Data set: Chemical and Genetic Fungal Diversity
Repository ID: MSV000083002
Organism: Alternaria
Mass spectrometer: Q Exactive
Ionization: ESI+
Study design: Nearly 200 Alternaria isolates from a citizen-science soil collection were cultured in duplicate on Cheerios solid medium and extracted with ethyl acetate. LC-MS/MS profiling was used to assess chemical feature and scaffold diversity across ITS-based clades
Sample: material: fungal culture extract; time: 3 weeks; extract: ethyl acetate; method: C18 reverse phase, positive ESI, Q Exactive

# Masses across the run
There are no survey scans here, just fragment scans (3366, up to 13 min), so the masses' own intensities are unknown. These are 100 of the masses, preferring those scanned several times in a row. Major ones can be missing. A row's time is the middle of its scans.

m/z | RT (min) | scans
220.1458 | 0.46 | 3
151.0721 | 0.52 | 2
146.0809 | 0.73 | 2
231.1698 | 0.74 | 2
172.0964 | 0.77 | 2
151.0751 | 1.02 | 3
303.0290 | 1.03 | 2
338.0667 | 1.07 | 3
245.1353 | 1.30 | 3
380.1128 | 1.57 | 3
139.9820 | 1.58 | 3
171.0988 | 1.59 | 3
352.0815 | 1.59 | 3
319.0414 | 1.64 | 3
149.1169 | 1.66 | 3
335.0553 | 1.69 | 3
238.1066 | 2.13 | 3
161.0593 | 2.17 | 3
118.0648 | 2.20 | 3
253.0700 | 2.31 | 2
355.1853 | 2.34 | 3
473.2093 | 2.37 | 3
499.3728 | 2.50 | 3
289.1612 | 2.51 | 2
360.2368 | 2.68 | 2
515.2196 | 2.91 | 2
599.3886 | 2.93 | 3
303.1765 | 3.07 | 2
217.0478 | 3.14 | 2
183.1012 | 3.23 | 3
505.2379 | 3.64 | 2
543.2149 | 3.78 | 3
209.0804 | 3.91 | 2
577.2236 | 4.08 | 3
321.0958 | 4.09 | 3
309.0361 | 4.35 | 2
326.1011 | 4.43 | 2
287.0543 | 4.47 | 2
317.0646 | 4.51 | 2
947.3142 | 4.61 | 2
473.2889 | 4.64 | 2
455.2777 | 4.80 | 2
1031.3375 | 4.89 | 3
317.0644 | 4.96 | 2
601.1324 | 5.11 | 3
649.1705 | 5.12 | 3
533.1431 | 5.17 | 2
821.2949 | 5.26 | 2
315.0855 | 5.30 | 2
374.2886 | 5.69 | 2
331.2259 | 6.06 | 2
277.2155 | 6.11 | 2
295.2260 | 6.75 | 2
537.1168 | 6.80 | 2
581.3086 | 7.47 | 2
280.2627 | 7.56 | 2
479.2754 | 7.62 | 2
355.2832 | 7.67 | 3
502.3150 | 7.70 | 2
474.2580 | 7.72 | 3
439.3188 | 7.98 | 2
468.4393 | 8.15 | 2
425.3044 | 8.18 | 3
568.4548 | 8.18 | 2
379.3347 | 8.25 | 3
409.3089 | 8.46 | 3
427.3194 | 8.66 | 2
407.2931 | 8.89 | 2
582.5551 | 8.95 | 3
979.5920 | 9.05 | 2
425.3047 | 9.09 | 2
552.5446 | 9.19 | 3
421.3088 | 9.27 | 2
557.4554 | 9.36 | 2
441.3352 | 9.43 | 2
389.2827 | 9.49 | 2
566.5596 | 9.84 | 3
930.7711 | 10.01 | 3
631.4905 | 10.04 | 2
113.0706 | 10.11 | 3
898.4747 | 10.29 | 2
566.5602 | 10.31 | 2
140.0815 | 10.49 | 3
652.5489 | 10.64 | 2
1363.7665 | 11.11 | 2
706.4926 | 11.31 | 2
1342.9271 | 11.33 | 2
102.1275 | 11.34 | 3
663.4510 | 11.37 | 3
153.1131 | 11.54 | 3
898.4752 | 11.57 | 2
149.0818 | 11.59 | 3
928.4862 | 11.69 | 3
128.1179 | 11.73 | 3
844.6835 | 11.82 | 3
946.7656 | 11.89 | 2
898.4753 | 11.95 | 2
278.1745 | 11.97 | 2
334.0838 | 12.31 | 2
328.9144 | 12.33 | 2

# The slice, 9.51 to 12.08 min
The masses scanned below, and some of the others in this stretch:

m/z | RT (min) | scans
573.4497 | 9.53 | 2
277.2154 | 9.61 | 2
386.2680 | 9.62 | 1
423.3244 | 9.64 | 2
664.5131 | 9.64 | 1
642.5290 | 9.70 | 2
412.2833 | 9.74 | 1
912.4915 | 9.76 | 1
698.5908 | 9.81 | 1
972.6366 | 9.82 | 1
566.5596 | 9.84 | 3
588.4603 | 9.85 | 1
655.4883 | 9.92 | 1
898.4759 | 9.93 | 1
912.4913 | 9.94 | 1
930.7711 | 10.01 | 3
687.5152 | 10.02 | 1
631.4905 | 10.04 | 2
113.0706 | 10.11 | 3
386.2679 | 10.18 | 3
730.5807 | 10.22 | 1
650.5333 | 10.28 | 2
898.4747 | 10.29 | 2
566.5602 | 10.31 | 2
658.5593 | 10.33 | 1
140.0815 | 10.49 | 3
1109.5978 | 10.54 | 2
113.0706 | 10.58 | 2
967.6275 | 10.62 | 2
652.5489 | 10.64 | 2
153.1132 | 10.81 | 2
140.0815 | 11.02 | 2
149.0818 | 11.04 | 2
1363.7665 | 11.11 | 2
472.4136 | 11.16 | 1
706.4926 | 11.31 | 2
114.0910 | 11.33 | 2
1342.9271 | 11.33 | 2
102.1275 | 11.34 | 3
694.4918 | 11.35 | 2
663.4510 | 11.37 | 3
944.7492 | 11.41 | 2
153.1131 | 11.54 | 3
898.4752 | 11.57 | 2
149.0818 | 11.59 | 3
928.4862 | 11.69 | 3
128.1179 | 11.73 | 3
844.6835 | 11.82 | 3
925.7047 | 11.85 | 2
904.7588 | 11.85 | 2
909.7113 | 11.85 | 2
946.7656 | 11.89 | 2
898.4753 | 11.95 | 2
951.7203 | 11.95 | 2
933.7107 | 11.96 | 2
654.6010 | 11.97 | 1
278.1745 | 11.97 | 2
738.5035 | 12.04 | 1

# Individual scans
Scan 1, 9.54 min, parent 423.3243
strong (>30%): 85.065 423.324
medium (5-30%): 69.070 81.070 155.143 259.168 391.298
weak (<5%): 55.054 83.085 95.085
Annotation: Best ion formula, uncertain: C29H43O2+. Estimated probability 0.72.
Peak assignments:
- 55.054 = C4H7+
- 69.070 = C5H9+
- 81.070 = C6H9+
- 83.085 = C6H11+
- 85.065 = C5H9O+
- 95.085 = C7H11+
- 155.143 = C10H19O+
- 259.168 = C17H23O2+
- 391.298 = C28H39O+ loss of CH4O
- 423.324 = C29H43O2+ (precursor)

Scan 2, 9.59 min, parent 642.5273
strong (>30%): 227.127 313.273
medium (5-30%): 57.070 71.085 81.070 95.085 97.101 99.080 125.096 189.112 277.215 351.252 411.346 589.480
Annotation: C37H72NO7+; most likely C37H68O7 as [M+NH4]+. No structure assigned. Estimated probability 0.81.
Peak assignments:
- 57.070 = C4H9+
- 71.085 = C5H11+
- 81.070 = C6H9+
- 95.085 = C7H11+
- 97.101 = C7H13+
- 99.080 = C6H11O+
- 125.096 = C8H13O+
- 189.112 = C9H17O4+
- 227.127 = C12H19O4+
- 277.215 = C18H29O2+
- 313.273 = C19H37O3+
- 351.252 = C21H35O4+
- 411.346 = C25H47O4+
- 589.480 = C37H65O5+ loss of 2 H2O + NH3

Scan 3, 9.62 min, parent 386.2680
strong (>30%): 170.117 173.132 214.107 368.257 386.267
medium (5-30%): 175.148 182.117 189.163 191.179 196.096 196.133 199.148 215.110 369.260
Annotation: C24H36NO3+; most likely C24H35NO3 as [M+H]+. No structure assigned. Estimated probability 0.92.
Peak assignments:
- 170.117 = C9H16NO2+
- 173.132 = C13H17+
- 175.148 = C13H19+
- 182.117 = C10H16NO2+
- 189.163 = C14H21+
- 191.179 = C14H23+
- 196.096 = C10H14NO3+
- 196.133 = C11H18NO2+
- 199.148 = C15H19+
- 368.257 = C24H34NO2+ loss of H2O
- 386.267 = C24H36NO3+ (precursor)

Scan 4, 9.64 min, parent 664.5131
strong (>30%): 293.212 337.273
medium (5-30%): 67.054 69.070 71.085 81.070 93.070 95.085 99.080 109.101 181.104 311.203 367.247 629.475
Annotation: C39H70NO7+; most likely C39H66O7 as [M+NH4]+. No structure assigned. A better scan would help confirm this. Estimated probability 0.75.
Peak assignments:
- 67.054 = C5H7+
- 69.070 = C5H9+
- 71.085 = C5H11+
- 81.070 = C6H9+
- 93.070 = C7H9+
- 95.085 = C7H11+
- 99.080 = C6H11O+
- 109.101 = C8H13+
- 337.273 = C21H37O3+
- 367.247 = C21H35O5+
- 629.475 = C39H65O6+ loss of H2O + NH3

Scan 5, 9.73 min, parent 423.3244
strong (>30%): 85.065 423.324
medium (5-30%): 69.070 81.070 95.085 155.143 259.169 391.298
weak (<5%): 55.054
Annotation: Best ion formula, uncertain: C29H43O2+. Estimated probability 0.72.
Peak assignments:
- 55.054 = C4H7+
- 69.070 = C5H9+
- 81.070 = C6H9+
- 85.065 = C5H9O+
- 95.085 = C7H11+
- 155.143 = C10H19O+
- 259.169 = C17H23O2+
- 391.298 = C28H39O+ loss of CH4O
- 423.324 = C29H43O2+ (precursor)

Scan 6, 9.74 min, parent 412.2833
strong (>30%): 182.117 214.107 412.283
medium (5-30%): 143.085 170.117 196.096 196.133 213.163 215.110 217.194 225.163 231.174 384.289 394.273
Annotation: Ion formula C26H38NO3+; adduct and structure open. Estimated probability 0.99. Likely class: Prenol lipids.
Peak assignments:
- 143.085 = C11H11+
- 170.117 = C9H16NO2+
- 182.117 = C10H16NO2+
- 196.096 = C10H14NO3+
- 196.133 = C11H18NO2+
- 213.163 = C16H21+
- 217.194 = C16H25+
- 225.163 = C17H21+
- 231.174 = C16H23O+
- 384.289 = C25H38NO2+ loss of CO
- 394.273 = C26H36NO2+ loss of H2O
- 412.283 = C26H38NO3+ (precursor)

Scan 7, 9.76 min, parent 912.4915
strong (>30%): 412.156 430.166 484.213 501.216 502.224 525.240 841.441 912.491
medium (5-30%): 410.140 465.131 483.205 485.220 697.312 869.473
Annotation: No confident match or formula.

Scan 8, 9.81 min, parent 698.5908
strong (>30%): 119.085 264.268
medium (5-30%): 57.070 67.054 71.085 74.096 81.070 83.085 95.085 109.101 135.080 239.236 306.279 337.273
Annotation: Best formula C41H79NO7 as [M+H]+; not identified further.
Peak assignments:
- 57.070 = C4H9+
- 67.054 = C5H7+
- 71.085 = C5H11+
- 74.096 = C4H12N+
- 81.070 = C6H9+
- 83.085 = C6H11+
- 95.085 = C7H11+
- 109.101 = C8H13+
- 119.085 = C9H11+
- 135.080 = C9H11O+
- 239.236 = C16H31O+
- 264.268 = C18H34N+
- 306.279 = C20H36NO+
- 337.273 = C21H37O3+

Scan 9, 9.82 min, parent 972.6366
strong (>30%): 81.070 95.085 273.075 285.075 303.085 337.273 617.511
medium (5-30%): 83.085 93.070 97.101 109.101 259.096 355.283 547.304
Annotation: Small ions: 109.101 C8H13+, 97.101 C7H13+, 95.085 C7H11+, 93.070 C7H9+, 83.085 C6H11+, 81.070 C6H9+.

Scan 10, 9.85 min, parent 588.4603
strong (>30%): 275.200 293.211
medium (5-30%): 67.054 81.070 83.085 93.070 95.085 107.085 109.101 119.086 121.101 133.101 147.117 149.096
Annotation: Best ion formula, uncertain: C36H62NO5+. Estimated probability 0.59.
Peak assignments:
- 67.054 = C5H7+
- 81.070 = C6H9+
- 83.085 = C6H11+
- 93.070 = C7H9+
- 95.085 = C7H11+
- 107.085 = C8H11+
- 109.101 = C8H13+
- 119.086 = C9H11+
- 121.101 = C9H13+
- 133.101 = C10H13+
- 147.117 = C11H15+
- 149.096 = C10H13O+
- 275.200 = C18H27O2+
- 293.211 = C18H29O3+

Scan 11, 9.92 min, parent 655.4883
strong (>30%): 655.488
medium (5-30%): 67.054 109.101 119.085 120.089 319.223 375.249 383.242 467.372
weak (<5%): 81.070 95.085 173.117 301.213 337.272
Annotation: Best ion formula, uncertain: C39H68NaO6+.
Peak assignments:
- 67.054 = C5H7+
- 81.070 = C6H9+
- 95.085 = C7H11+
- 109.101 = C8H13+
- 119.085 = C9H11+
- 173.117 = C9H17O3+
- 301.213 = C18H30NaO2+
- 319.223 = C18H32NaO3+
- 337.272 = C21H37O3+
- 375.249 = C21H36NaO4+
- 383.242 = C21H35O6+
- 467.372 = C28H51O5+
- 655.488 = C39H68NaO6+ (precursor)

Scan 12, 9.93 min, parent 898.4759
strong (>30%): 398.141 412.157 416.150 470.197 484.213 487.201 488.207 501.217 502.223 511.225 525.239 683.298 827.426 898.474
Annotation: Unassigned.

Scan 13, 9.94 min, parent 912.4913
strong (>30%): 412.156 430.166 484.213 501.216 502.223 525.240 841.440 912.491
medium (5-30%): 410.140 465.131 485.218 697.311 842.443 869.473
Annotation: Best ion formula, uncertain: C46H74NO17+. This ion alone may not settle the call. Estimated probability 0.53.
Peak assignments:
- 410.140 = C16H26O12+•
- 501.216 = C20H37O14+
- 525.240 = C22H39NO13+•
- 697.311 = C30H51NO17+•
- 869.473 = C44H71NO16+•
- 912.491 = C46H74NO17+ (precursor)

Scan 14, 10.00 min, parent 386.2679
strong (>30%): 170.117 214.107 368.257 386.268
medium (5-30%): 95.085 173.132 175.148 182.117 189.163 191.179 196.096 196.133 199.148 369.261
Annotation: C24H36NO3+; most likely C24H35NO3 as [M+H]+. No structure assigned. Estimated probability 0.92.
Peak assignments:
- 95.085 = C7H11+
- 170.117 = C9H16NO2+
- 173.132 = C13H17+
- 175.148 = C13H19+
- 182.117 = C10H16NO2+
- 189.163 = C14H21+
- 191.179 = C14H23+
- 196.096 = C10H14NO3+
- 196.133 = C11H18NO2+
- 199.148 = C15H19+
- 368.257 = C24H34NO2+ loss of H2O
- 386.268 = C24H36NO3+ (precursor)

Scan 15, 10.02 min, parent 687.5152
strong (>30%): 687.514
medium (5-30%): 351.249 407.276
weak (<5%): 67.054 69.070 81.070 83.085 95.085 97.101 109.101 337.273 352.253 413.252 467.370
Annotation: C40H72NaO7+; most likely C40H72O7 as [M+Na]+. No structure assigned. This ion alone may not settle the call. Estimated probability 0.91.
Peak assignments:
- 67.054 = C5H7+
- 69.070 = C5H9+
- 81.070 = C6H9+
- 83.085 = C6H11+
- 95.085 = C7H11+
- 97.101 = C7H13+
- 109.101 = C8H13+
- 337.273 = C21H37O3+
- 351.249 = C19H36NaO4+
- 407.276 = C22H40NaO5+
- 413.252 = C22H37O7+
- 687.514 = C40H72NaO7+ (precursor)

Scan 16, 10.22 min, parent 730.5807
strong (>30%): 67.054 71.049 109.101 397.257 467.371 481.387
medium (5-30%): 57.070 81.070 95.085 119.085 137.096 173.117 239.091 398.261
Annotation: C41H80NO9+; most likely C41H76O9 as [M+NH4]+. No structure assigned. Estimated probability 0.95.
Peak assignments:
- 57.070 = C4H9+
- 67.054 = C5H7+
- 71.049 = C4H7O+
- 81.070 = C6H9+
- 95.085 = C7H11+
- 109.101 = C8H13+
- 119.085 = C9H11+
- 137.096 = C9H13O+
- 173.117 = C9H17O3+
- 239.091 = C12H15O5+
- 397.257 = C22H37O6+
- 467.371 = C28H51O5+
- 481.387 = C29H53O5+

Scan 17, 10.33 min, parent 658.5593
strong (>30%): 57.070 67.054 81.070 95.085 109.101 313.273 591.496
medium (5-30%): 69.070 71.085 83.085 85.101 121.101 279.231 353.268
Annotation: Ion formula C38H76NO7+; adduct and structure open. Estimated probability 0.99.
Peak assignments:
- 57.070 = C4H9+
- 67.054 = C5H7+
- 69.070 = C5H9+
- 71.085 = C5H11+
- 81.070 = C6H9+
- 83.085 = C6H11+
- 85.101 = C6H13+
- 95.085 = C7H11+
- 109.101 = C8H13+
- 121.101 = C9H13+
- 279.231 = C18H31O2+
- 313.273 = C19H37O3+
- 353.268 = C21H37O4+
- 591.496 = C37H67O5+

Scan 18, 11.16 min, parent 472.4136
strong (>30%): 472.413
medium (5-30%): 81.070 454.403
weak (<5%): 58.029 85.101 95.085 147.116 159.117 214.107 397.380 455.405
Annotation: C31H54NO2+; most likely C31H53NO2 as [M+H]+. No structure assigned. Estimated probability 0.84.
Peak assignments:
- 58.029 = C2H4NO+
- 81.070 = C6H9+
- 85.101 = C6H13+
- 95.085 = C7H11+
- 147.116 = C11H15+
- 159.117 = C12H15+
- 454.403 = C31H52NO+ loss of H2O
- 472.413 = C31H54NO2+ (precursor)

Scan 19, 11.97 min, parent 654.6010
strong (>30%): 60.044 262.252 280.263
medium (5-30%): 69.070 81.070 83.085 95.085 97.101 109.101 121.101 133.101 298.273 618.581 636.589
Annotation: Ion formula C40H80NO5+; adduct and structure open. Estimated probability 1.00. Likely class: Sphingolipids.
Peak assignments:
- 60.044 = C2H6NO+
- 69.070 = C5H9+
- 81.070 = C6H9+
- 83.085 = C6H11+
- 95.085 = C7H11+
- 97.101 = C7H13+
- 109.101 = C8H13+
- 121.101 = C9H13+
- 133.101 = C10H13+
- 262.252 = C18H32N+
- 280.263 = C18H34NO+
- 298.273 = C18H36NO2+
- 618.581 = C40H76NO3+ loss of 2 H2O
- 636.589 = C40H78NO4+ loss of H2O

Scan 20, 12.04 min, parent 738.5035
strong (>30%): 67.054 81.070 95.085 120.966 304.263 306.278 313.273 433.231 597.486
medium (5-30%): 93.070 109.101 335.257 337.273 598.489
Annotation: Ion formula C41H73NO8P+; adduct and structure open. Estimated probability 0.98. Likely class: Glycerophospholipids.
Peak assignments:
- 67.054 = C5H7+
- 81.070 = C6H9+
- 93.070 = C7H9+
- 95.085 = C7H11+
- 109.101 = C8H13+
- 304.263 = C20H34NO+
- 306.278 = C20H36NO+
- 313.273 = C19H37O3+
- 335.257 = C21H35O3+
- 337.273 = C21H37O3+
- 597.486 = C39H65O4+

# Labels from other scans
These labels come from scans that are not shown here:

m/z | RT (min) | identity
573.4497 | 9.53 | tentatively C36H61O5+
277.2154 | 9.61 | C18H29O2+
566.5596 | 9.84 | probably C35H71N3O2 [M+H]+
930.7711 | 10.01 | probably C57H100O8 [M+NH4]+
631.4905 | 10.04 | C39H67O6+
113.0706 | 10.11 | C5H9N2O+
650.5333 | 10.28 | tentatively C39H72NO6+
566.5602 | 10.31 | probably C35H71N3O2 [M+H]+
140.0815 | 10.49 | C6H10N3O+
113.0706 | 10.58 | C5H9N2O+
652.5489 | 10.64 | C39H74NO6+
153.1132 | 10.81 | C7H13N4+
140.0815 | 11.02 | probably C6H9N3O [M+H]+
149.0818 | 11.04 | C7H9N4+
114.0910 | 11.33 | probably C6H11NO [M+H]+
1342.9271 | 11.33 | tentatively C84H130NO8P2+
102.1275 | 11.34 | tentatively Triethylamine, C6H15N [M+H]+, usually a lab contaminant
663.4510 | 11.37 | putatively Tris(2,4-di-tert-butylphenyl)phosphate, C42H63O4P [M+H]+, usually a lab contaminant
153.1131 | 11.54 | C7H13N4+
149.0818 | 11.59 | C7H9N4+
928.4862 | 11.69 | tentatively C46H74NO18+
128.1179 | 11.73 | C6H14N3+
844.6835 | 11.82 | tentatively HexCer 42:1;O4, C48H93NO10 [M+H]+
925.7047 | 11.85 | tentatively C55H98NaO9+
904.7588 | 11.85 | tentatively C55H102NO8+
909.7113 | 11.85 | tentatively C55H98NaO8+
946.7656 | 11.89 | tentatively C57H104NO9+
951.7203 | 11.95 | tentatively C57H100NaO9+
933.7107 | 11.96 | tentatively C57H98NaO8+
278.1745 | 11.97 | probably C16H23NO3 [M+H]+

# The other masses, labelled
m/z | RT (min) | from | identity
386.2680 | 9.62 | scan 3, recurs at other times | probably C24H35NO3 [M+H]+ (perhaps background, or a peak's tail)
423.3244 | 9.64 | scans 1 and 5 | tentatively C29H43O2+
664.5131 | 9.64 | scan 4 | probably C39H66O7 [M+NH4]+
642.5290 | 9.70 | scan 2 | probably C37H68O7 [M+NH4]+
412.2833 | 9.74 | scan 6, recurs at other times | C26H38NO3+ (perhaps background, or a peak's tail)
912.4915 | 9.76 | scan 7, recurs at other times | unknown (perhaps background, or a peak's tail)
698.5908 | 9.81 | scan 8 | probably C41H79NO7 [M+H]+
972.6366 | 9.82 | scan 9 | unknown
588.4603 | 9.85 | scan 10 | tentatively C36H62NO5+
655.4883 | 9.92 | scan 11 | tentatively C39H68NaO6+
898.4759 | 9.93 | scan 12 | unknown
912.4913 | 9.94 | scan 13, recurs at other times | tentatively C46H74NO17+ (perhaps background, or a peak's tail)
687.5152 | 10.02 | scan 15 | probably C40H72O7 [M+Na]+
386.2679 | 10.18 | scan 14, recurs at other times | probably C24H35NO3 [M+H]+ (perhaps background, or a peak's tail)
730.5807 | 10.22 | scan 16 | probably C41H76O9 [M+NH4]+
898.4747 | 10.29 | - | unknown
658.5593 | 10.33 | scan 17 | C38H76NO7+
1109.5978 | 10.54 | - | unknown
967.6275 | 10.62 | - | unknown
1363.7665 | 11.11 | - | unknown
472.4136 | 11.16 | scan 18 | probably C31H53NO2 [M+H]+
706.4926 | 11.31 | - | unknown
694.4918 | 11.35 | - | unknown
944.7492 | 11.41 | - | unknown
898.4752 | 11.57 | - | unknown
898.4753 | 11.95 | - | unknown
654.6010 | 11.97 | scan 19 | C40H80NO5+
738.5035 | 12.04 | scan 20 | C41H73NO8P+